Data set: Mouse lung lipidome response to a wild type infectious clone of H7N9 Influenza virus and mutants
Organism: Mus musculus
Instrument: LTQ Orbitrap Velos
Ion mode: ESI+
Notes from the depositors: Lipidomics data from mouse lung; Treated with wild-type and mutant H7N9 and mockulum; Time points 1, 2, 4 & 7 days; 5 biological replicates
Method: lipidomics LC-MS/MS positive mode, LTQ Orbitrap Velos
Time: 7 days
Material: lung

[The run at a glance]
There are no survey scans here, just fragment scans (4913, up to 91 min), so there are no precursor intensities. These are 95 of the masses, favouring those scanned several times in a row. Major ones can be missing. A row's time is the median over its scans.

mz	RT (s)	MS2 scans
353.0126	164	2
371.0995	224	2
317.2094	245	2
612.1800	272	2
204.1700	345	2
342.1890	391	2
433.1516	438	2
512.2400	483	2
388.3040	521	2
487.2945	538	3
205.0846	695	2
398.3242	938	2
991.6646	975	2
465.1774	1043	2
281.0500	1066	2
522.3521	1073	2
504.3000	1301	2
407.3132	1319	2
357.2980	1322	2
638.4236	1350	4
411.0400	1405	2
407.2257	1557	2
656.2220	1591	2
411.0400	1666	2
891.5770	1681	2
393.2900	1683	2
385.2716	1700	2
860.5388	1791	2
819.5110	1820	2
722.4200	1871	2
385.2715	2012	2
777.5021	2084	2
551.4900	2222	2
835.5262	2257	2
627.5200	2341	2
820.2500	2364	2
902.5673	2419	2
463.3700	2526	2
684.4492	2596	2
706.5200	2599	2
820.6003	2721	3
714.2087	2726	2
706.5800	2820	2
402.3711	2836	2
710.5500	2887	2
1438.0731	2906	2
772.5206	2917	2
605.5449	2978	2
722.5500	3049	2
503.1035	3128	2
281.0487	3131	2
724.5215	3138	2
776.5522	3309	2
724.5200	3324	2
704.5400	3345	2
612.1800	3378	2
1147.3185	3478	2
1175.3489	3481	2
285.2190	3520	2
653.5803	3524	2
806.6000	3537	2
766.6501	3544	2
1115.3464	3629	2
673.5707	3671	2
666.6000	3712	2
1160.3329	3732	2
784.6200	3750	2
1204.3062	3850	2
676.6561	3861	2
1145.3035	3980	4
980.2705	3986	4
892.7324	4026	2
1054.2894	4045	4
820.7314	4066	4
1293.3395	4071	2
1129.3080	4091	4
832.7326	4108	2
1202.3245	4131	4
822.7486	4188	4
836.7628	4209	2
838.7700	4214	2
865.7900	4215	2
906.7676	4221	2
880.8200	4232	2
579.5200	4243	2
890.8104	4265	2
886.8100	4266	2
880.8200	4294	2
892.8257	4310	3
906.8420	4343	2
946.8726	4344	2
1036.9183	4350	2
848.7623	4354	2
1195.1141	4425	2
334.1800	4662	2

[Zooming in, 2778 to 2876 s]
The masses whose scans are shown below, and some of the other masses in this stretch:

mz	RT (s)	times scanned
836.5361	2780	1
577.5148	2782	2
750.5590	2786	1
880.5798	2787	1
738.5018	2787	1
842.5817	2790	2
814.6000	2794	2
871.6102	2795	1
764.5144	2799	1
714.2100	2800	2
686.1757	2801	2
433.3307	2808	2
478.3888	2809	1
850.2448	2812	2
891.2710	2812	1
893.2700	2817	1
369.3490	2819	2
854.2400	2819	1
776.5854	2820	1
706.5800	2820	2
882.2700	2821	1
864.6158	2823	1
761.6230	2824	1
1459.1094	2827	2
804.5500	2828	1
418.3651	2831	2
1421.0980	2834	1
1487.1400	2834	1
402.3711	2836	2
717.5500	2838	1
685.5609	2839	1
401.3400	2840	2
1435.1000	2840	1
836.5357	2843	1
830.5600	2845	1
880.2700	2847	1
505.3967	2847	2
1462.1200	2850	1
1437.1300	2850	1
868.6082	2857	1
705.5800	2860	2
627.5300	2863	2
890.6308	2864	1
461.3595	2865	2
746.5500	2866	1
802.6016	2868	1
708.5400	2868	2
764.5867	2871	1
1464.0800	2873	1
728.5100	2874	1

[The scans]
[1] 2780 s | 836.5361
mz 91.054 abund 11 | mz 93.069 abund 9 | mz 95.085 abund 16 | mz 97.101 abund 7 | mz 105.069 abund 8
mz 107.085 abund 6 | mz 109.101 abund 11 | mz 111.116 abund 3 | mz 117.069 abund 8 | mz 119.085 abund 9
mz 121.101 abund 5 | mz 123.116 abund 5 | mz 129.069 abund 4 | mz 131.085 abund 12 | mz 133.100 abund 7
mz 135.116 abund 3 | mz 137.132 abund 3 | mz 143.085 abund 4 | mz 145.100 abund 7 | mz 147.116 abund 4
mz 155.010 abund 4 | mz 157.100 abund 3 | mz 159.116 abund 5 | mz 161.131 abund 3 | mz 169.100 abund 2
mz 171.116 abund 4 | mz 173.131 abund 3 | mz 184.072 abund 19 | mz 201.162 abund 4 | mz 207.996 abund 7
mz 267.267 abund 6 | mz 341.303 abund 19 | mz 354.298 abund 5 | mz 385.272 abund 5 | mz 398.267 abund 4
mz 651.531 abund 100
PS 40:6, C46H78NO10P, [M+H]+; phosphatidylserine by its class-specific fragments.
Annotated peaks: 385.272 C25H37O3+; 354.298 C21H40NO3+; 341.303 C21H41O3+; 267.267 C18H35O+; 159.116 C12H15+; 145.100 C11H13+; 143.085 C11H11+; 133.100 C10H13+; 131.085 C10H11+; 123.116 C9H15+; 121.101 C9H13+; 119.085 C9H11+; 117.069 C9H9+; 109.101 C8H13+; 107.085 C8H11+; 105.069 C8H9+; 97.101 C7H13+; 95.085 C7H11+; 93.069 C7H9+; 91.054 C7H7+

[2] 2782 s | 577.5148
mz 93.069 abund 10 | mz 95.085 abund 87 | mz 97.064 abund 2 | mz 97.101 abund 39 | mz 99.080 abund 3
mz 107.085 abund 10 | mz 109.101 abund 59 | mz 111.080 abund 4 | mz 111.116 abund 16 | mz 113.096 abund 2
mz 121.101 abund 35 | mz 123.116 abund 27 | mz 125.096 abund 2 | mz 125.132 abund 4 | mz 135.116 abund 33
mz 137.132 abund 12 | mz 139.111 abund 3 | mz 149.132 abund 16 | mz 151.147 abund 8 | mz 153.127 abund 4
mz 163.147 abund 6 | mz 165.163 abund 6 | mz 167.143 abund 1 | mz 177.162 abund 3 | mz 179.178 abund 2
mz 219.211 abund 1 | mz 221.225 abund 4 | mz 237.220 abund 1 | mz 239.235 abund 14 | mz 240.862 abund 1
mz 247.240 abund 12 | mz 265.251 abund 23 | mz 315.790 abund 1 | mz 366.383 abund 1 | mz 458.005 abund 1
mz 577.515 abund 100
Composition C37H69O4+; not identified further.
Annotated peaks: 577.515 C37H69O4+ precursor; 265.251 C18H33O+; 247.240 C18H31+; 239.235 C16H31O+; 221.225 C16H29+; 165.163 C12H21+; 163.147 C12H19+; 153.127 C10H17O+; 151.147 C11H19+; 149.132 C11H17+; 137.132 C10H17+; 135.116 C10H15+; 125.132 C9H17+; 123.116 C9H15+; 121.101 C9H13+; 111.116 C8H15+; 111.080 C7H11O+; 109.101 C8H13+; 107.085 C8H11+; 97.101 C7H13+; 95.085 C7H11+; 93.069 C7H9+

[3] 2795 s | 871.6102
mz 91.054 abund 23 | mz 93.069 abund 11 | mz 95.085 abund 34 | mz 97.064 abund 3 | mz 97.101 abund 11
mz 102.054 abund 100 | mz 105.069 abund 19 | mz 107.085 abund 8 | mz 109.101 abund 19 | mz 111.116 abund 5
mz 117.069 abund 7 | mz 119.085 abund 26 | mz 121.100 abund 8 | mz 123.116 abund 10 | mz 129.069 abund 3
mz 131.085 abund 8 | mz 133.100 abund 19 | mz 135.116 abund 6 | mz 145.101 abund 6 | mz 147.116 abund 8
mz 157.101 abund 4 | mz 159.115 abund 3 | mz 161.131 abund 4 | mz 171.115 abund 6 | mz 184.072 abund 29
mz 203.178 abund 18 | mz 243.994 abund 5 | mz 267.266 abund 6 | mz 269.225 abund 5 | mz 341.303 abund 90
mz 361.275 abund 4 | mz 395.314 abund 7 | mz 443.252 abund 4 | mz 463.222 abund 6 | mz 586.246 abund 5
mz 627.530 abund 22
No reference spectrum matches. Formula: undetermined. By mass alone: 171.115 C13H15+, 147.116 C11H15+, 145.101 C11H13+, 135.116 C10H15+, 133.100 C10H13+, 131.085 C10H11+, 123.116 C9H15+, 121.100 C9H13+, 119.085 C9H11+, 117.069 C9H9+, 111.116 C8H15+, 109.101 C8H13+, 107.085 C8H11+, 105.069 C8H9+, 102.054 C4H8NO2+, 97.101 C7H13+, 95.085 C7H11+, 93.069 C7H9+, 91.054 C7H7+.

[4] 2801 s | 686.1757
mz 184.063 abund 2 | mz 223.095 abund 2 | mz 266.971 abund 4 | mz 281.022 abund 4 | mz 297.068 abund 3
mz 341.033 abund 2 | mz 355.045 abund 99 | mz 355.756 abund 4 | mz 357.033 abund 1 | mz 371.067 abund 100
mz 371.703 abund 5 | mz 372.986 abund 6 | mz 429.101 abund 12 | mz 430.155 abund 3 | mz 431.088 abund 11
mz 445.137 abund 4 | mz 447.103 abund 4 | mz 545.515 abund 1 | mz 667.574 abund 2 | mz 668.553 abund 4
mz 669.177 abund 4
Reads as siloxane background ion. A better scan would help confirm this.

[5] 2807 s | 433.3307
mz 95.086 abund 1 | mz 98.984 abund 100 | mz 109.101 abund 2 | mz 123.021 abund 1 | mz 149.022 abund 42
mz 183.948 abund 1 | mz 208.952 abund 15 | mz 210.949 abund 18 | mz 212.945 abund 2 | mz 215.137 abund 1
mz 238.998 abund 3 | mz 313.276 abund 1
Ion formula probably C27H45O4+. Some main peaks are unassigned, so the spectrum may be mixed.

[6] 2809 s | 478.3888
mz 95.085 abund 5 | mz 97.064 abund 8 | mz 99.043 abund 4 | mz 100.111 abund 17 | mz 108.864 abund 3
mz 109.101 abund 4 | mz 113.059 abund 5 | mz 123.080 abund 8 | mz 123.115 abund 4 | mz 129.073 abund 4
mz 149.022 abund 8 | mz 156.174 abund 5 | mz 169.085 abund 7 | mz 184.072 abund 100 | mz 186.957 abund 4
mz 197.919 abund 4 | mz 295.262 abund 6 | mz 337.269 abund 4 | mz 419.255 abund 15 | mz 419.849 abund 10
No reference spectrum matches. Tentative formulas, best first: C26H56NO4S+ 0.12. By mass alone: 156.174 C10H22N+, 123.080 C8H11O+, 100.111 C6H14N+, 97.064 C6H9O+.

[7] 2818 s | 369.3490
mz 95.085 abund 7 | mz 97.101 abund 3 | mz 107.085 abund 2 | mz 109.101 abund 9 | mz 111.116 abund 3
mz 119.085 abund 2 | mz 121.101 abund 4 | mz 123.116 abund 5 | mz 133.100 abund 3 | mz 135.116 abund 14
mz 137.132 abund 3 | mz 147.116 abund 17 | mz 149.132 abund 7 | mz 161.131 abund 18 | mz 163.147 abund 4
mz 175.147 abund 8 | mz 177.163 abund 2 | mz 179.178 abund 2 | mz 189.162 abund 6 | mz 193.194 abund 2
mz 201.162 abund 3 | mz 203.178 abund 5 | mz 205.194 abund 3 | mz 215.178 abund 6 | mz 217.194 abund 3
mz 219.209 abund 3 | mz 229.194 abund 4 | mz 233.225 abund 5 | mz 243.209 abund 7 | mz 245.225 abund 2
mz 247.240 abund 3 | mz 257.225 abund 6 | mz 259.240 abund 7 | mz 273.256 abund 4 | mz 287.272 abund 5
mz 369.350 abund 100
Composition C27H45+; not identified further. Class: Steroids and steroid derivatives.
Annotated peaks: 369.350 C27H45+ precursor; 287.272 C21H35+ (loss of C6H10); 273.256 C20H33+ (loss of C7H12); 259.240 C19H31+; 257.225 C19H29+; 247.240 C18H31+; 245.225 C18H29+; 243.209 C18H27+; 233.225 C17H29+; 229.194 C17H25+; 219.209 C16H27+; 217.194 C16H25+; 215.178 C16H23+; 205.194 C15H25+; 203.178 C15H23+; 201.162 C15H21+; 193.194 C14H25+; 189.162 C14H21+; 179.178 C13H23+; 177.163 C13H21+; 175.147 C13H19+; 163.147 C12H19+; 161.131 C12H17+; 149.132 C11H17+; 147.116 C11H15+; 137.132 C10H17+; 135.116 C10H15+; 133.100 C10H13+; 123.116 C9H15+; 121.101 C9H13+; 119.085 C9H11+; 111.116 C8H15+; 109.101 C8H13+; 107.085 C8H11+; 97.101 C7H13+; 95.085 C7H11+

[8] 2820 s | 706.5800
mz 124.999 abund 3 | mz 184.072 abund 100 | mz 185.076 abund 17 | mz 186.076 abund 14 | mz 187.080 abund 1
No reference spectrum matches. Tentative formulas, best first: C38H81N3O6P+ 0.31.

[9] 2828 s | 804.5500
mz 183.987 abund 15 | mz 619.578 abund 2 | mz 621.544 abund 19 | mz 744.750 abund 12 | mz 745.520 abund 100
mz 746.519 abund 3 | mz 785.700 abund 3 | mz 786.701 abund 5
Ion formula probably C46H79NO8P+. A better scan would help confirm this.

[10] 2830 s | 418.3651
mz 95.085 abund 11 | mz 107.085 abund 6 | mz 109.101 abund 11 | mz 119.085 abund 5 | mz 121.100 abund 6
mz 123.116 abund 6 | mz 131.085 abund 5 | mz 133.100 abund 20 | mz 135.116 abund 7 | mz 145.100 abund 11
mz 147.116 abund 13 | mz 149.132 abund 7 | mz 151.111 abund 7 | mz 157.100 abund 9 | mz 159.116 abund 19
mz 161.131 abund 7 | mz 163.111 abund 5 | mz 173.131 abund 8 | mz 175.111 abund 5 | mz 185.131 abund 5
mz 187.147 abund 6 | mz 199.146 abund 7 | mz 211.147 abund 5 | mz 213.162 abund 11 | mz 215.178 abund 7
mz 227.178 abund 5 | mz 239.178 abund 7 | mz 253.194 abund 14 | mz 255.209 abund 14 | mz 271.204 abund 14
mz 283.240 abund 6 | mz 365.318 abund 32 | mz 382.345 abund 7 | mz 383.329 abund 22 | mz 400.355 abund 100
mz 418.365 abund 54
Composition C27H48NO2+; not identified further. Class: Steroids and steroid derivatives.
Annotated peaks: 418.365 C27H48NO2+ precursor; 400.355 C27H46NO+ (loss of H2O); 383.329 C27H43O+ (loss of H2O + NH3); 382.345 C27H44N+ (loss of 2 H2O); 365.318 C27H41+ (loss of 2 H2O + NH3); 227.178 C17H23+; 215.178 C16H23+; 213.162 C16H21+; 211.147 C16H19+; 199.146 C15H19+; 187.147 C14H19+; 185.131 C14H17+; 175.111 C12H15O+; 173.131 C13H17+; 163.111 C11H15O+; 161.131 C12H17+; 159.116 C12H15+; 157.100 C12H13+; 151.111 C10H15O+; 149.132 C11H17+; 147.116 C11H15+; 145.100 C11H13+; 135.116 C10H15+; 133.100 C10H13+; 131.085 C10H11+; 123.116 C9H15+; 121.100 C9H13+; 119.085 C9H11+; 109.101 C8H13+; 107.085 C8H11+; 95.085 C7H11+

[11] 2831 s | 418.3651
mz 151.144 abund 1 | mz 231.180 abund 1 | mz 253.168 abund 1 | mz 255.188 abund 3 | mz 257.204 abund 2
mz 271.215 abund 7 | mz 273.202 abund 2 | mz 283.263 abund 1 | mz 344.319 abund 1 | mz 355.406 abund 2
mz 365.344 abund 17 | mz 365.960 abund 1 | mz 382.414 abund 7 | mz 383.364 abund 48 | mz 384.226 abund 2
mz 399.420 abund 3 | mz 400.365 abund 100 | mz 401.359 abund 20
Ion formula probably C27H48NO2+. Some main peaks are unassigned, so the spectrum may be mixed.

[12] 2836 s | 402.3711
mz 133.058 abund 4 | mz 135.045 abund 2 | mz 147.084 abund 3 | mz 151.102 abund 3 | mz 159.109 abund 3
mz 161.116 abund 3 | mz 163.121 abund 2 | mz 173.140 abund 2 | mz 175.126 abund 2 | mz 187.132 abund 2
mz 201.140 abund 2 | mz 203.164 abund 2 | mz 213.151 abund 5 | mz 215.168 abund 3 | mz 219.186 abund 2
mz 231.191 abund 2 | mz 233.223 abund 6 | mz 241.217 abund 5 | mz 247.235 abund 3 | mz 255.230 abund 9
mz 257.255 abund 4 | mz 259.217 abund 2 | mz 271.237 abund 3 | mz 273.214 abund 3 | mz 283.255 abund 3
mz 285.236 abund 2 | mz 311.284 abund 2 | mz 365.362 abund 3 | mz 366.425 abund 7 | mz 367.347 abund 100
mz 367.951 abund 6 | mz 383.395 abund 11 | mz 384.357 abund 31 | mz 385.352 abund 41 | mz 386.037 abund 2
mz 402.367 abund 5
Composition C27H48NO+; not identified further. A better scan would help confirm this. Some main peaks are unassigned, so the spectrum may be mixed.

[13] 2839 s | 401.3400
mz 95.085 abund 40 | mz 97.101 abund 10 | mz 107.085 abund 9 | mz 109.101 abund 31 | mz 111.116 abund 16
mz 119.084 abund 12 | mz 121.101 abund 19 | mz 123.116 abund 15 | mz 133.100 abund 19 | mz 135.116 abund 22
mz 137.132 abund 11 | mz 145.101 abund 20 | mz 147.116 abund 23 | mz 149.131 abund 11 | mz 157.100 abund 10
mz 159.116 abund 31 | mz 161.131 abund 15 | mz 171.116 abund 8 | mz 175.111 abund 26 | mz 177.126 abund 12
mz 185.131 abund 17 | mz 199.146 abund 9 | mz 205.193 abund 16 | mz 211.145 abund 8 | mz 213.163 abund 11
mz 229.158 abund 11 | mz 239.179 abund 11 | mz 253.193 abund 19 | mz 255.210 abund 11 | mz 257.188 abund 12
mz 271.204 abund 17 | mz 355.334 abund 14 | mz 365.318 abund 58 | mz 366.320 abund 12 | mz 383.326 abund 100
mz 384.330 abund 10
C27H45O2+; most likely C27H44O2 as [M+H]+. No structure assigned. Class: Steroids and steroid derivatives.
Annotated peaks: 365.318 C27H41+ (loss of 2 H2O); 355.334 C26H43+ (loss of CH2O2); 271.204 C19H27O+; 257.188 C18H25O+; 255.210 C19H27+; 229.158 C16H21O+; 213.163 C16H21+; 199.146 C15H19+; 185.131 C14H17+; 177.126 C12H17O+; 175.111 C12H15O+; 171.116 C13H15+; 161.131 C12H17+; 159.116 C12H15+; 157.100 C12H13+; 149.131 C11H17+; 147.116 C11H15+; 145.101 C11H13+; 137.132 C10H17+; 135.116 C10H15+; 133.100 C10H13+; 123.116 C9H15+; 121.101 C9H13+; 119.084 C9H11+; 111.116 C8H15+; 109.101 C8H13+; 107.085 C8H11+; 97.101 C7H13+; 95.085 C7H11+
Possible structures for C27H44O2 [M+H]+ (probability): 15% CC(C)CCCC(C)C1CCC2C3CC(O)C4=CC(=O)CCC4(C)C3CCC12C; 8% CC(C)CCCC(C)C1CCC2C3CCC45OC4C(=O)CCC5(C)C3CCC12C; 7% CC(C)CCCC(C)C1CCC2C3C(O)CC4=CCC(=O)CC4(C)C3CCC12C; 70% other

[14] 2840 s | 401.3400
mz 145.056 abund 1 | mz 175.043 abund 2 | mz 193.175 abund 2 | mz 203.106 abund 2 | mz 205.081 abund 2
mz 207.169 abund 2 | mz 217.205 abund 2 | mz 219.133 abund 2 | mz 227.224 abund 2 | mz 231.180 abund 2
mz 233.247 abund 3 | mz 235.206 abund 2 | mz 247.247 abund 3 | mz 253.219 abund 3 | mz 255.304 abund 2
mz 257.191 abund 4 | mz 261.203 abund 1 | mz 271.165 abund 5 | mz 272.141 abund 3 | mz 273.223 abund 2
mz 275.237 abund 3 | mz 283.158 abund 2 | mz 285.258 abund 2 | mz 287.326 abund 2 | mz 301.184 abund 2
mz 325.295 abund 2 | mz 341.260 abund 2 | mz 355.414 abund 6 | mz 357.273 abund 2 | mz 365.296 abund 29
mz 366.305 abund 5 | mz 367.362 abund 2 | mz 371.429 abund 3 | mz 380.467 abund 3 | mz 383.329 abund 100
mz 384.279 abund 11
C27H45O2+; most likely C27H44O2 as [M+H]+. No structure assigned. Class: Steroids and steroid derivatives. A better scan would help confirm this.
Annotated peaks: 383.329 C27H43O+ (loss of H2O)
Possible structures for C27H44O2 [M+H]+ (probability): 13% CC(C)CCCC(C)C1CCC2C3CC(O)C4=CC(=O)CCC4(C)C3CCC12C; 7% CC(C)CCCC(C)C1CCC2C3CCC45OC4C(=O)CCC5(C)C3CCC12C; 6% CC(C)CCCC(C)C1CCC2C3C(O)CC4=CCC(=O)CC4(C)C3CCC12C; 74% other

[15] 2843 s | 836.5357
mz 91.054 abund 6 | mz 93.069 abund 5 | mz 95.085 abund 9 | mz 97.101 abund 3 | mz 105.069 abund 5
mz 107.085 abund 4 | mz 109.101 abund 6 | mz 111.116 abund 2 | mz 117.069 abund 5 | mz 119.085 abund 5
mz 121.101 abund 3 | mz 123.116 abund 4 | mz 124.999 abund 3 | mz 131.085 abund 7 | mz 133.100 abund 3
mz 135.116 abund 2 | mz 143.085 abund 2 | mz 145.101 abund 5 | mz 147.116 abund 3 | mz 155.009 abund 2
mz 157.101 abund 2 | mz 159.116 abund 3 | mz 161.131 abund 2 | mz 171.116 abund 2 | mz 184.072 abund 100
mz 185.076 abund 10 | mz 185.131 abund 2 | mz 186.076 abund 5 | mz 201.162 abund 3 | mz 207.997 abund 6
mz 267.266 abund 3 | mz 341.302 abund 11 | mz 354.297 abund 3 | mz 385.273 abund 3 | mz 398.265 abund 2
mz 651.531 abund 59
[M+H]+ of PS 40:6, C46H78NO10P (rule-based lipid annotation).
Annotated peaks: 341.302 C21H41O3+; 145.101 C11H13+; 131.085 C10H11+; 119.085 C9H11+; 117.069 C9H9+; 109.101 C8H13+; 105.069 C8H9+; 95.085 C7H11+; 93.069 C7H9+; 91.054 C7H7+

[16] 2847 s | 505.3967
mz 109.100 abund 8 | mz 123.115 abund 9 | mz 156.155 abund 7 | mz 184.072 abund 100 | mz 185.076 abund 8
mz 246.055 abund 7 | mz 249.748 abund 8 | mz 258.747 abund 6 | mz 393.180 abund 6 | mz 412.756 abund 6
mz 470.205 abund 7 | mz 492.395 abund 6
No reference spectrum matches. Formula: undetermined. By mass alone: 123.115 C9H15+, 109.100 C8H13+.

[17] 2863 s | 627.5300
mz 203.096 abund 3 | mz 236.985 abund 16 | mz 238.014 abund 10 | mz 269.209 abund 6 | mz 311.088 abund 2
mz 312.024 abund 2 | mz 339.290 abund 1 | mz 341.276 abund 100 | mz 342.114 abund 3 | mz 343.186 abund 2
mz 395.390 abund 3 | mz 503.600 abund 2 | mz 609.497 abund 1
Composition C41H71O4+; not identified further. A better scan would help confirm this. Some main peaks are unassigned, so the spectrum may be mixed.

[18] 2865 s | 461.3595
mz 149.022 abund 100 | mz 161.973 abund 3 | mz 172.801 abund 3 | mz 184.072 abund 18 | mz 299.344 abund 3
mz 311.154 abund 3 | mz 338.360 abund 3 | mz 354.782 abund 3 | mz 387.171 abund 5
Ion formula probably C29H49O4+. Class: Benzene and substituted derivatives.
Annotated peaks: 149.022 C8H5O3+
Possible structures for C29H48O4 [M+H]+ (probability): 16% 1-O-decyl 2-O-undecyl benzene-1,2-dicarboxylate, CCCCCCCCCCCOC(=O)c1ccccc1C(=O)OCCCCCCCCCC; 7% 1-O-decyl 2-O-(9-methyldecyl) benzene-1,2-dicarboxylate, CCCCCCCCCCOC(=O)c1ccccc1C(=O)OCCCCCCCCC(C)C; 5% CCCCCCCCCCCCCCOC(=O)c1ccccc1C(=O)OC(C)CCC(C)C; 4% 2-O-(8-methylnonyl) 1-O-undecyl benzene-1,2-dicarboxylate, CCCCCCCCCCCOC(=O)c1ccccc1C(=O)OCCCCCCCC(C)C; 3% 1-O-butyl 2-O-heptadecyl benzene-1,2-dicarboxylate, CCCCCCCCCCCCCCCCCOC(=O)c1ccccc1C(=O)OCCCC; 65% other

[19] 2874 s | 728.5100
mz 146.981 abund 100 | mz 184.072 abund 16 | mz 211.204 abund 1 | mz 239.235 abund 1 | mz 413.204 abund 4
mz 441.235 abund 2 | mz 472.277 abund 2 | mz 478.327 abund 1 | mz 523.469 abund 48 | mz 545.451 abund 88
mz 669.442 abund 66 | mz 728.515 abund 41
C38H76NNaO8P+; most likely C38H76NO8P as [M+Na]+. No structure assigned. Class: Glycerophospholipids.
Annotated peaks: 728.515 C38H76NNaO8P+ precursor; 669.442 C35H67NaO8P+ (loss of C3H9N); 146.981 C2H5NaO4P+

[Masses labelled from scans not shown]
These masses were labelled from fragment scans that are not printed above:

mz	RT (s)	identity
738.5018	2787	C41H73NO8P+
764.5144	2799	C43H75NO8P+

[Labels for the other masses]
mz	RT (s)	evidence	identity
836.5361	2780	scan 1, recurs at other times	PS 40:6, C46H78NO10P [M+H]+ (perhaps background, or a peak's tail)
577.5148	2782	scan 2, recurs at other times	C37H69O4+ (perhaps background, or a peak's tail)
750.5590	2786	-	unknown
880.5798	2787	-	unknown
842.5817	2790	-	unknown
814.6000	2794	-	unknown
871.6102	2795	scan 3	unknown
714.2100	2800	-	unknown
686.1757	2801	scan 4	probably a siloxane background ion
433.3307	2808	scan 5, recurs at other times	tentatively C27H45O4+ (the spectrum may be mixed) (perhaps background, or a peak's tail)
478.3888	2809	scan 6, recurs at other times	unknown (perhaps background, or a peak's tail)
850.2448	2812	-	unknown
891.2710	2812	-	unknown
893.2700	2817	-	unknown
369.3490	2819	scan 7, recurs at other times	C27H45+ (perhaps background, or a peak's tail)
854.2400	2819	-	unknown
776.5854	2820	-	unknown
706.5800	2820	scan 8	unknown
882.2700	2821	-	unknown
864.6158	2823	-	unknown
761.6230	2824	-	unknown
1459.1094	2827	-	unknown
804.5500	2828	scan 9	tentatively C46H79NO8P+
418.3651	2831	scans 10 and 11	C27H48NO2+
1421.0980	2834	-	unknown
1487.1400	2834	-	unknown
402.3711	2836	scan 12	probably C27H48NO+ (the spectrum may be mixed)
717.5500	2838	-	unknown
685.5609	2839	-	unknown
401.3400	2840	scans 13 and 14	probably C27H44O2 [M+H]+
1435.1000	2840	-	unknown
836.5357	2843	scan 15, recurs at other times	PS 40:6, C46H78NO10P [M+H]+ (perhaps background, or a peak's tail)
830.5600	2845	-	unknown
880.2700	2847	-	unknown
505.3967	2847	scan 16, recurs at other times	unknown (perhaps background, or a peak's tail)
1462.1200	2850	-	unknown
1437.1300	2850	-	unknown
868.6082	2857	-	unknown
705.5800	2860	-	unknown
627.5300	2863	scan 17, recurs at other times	probably C41H71O4+ (the spectrum may be mixed) (perhaps background, or a peak's tail)
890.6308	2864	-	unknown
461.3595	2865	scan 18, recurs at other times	tentatively C29H49O4+ (perhaps background, or a peak's tail)
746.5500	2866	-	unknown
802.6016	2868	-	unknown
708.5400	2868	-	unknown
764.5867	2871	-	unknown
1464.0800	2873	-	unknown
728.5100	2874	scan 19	probably C38H76NO8P [M+Na]+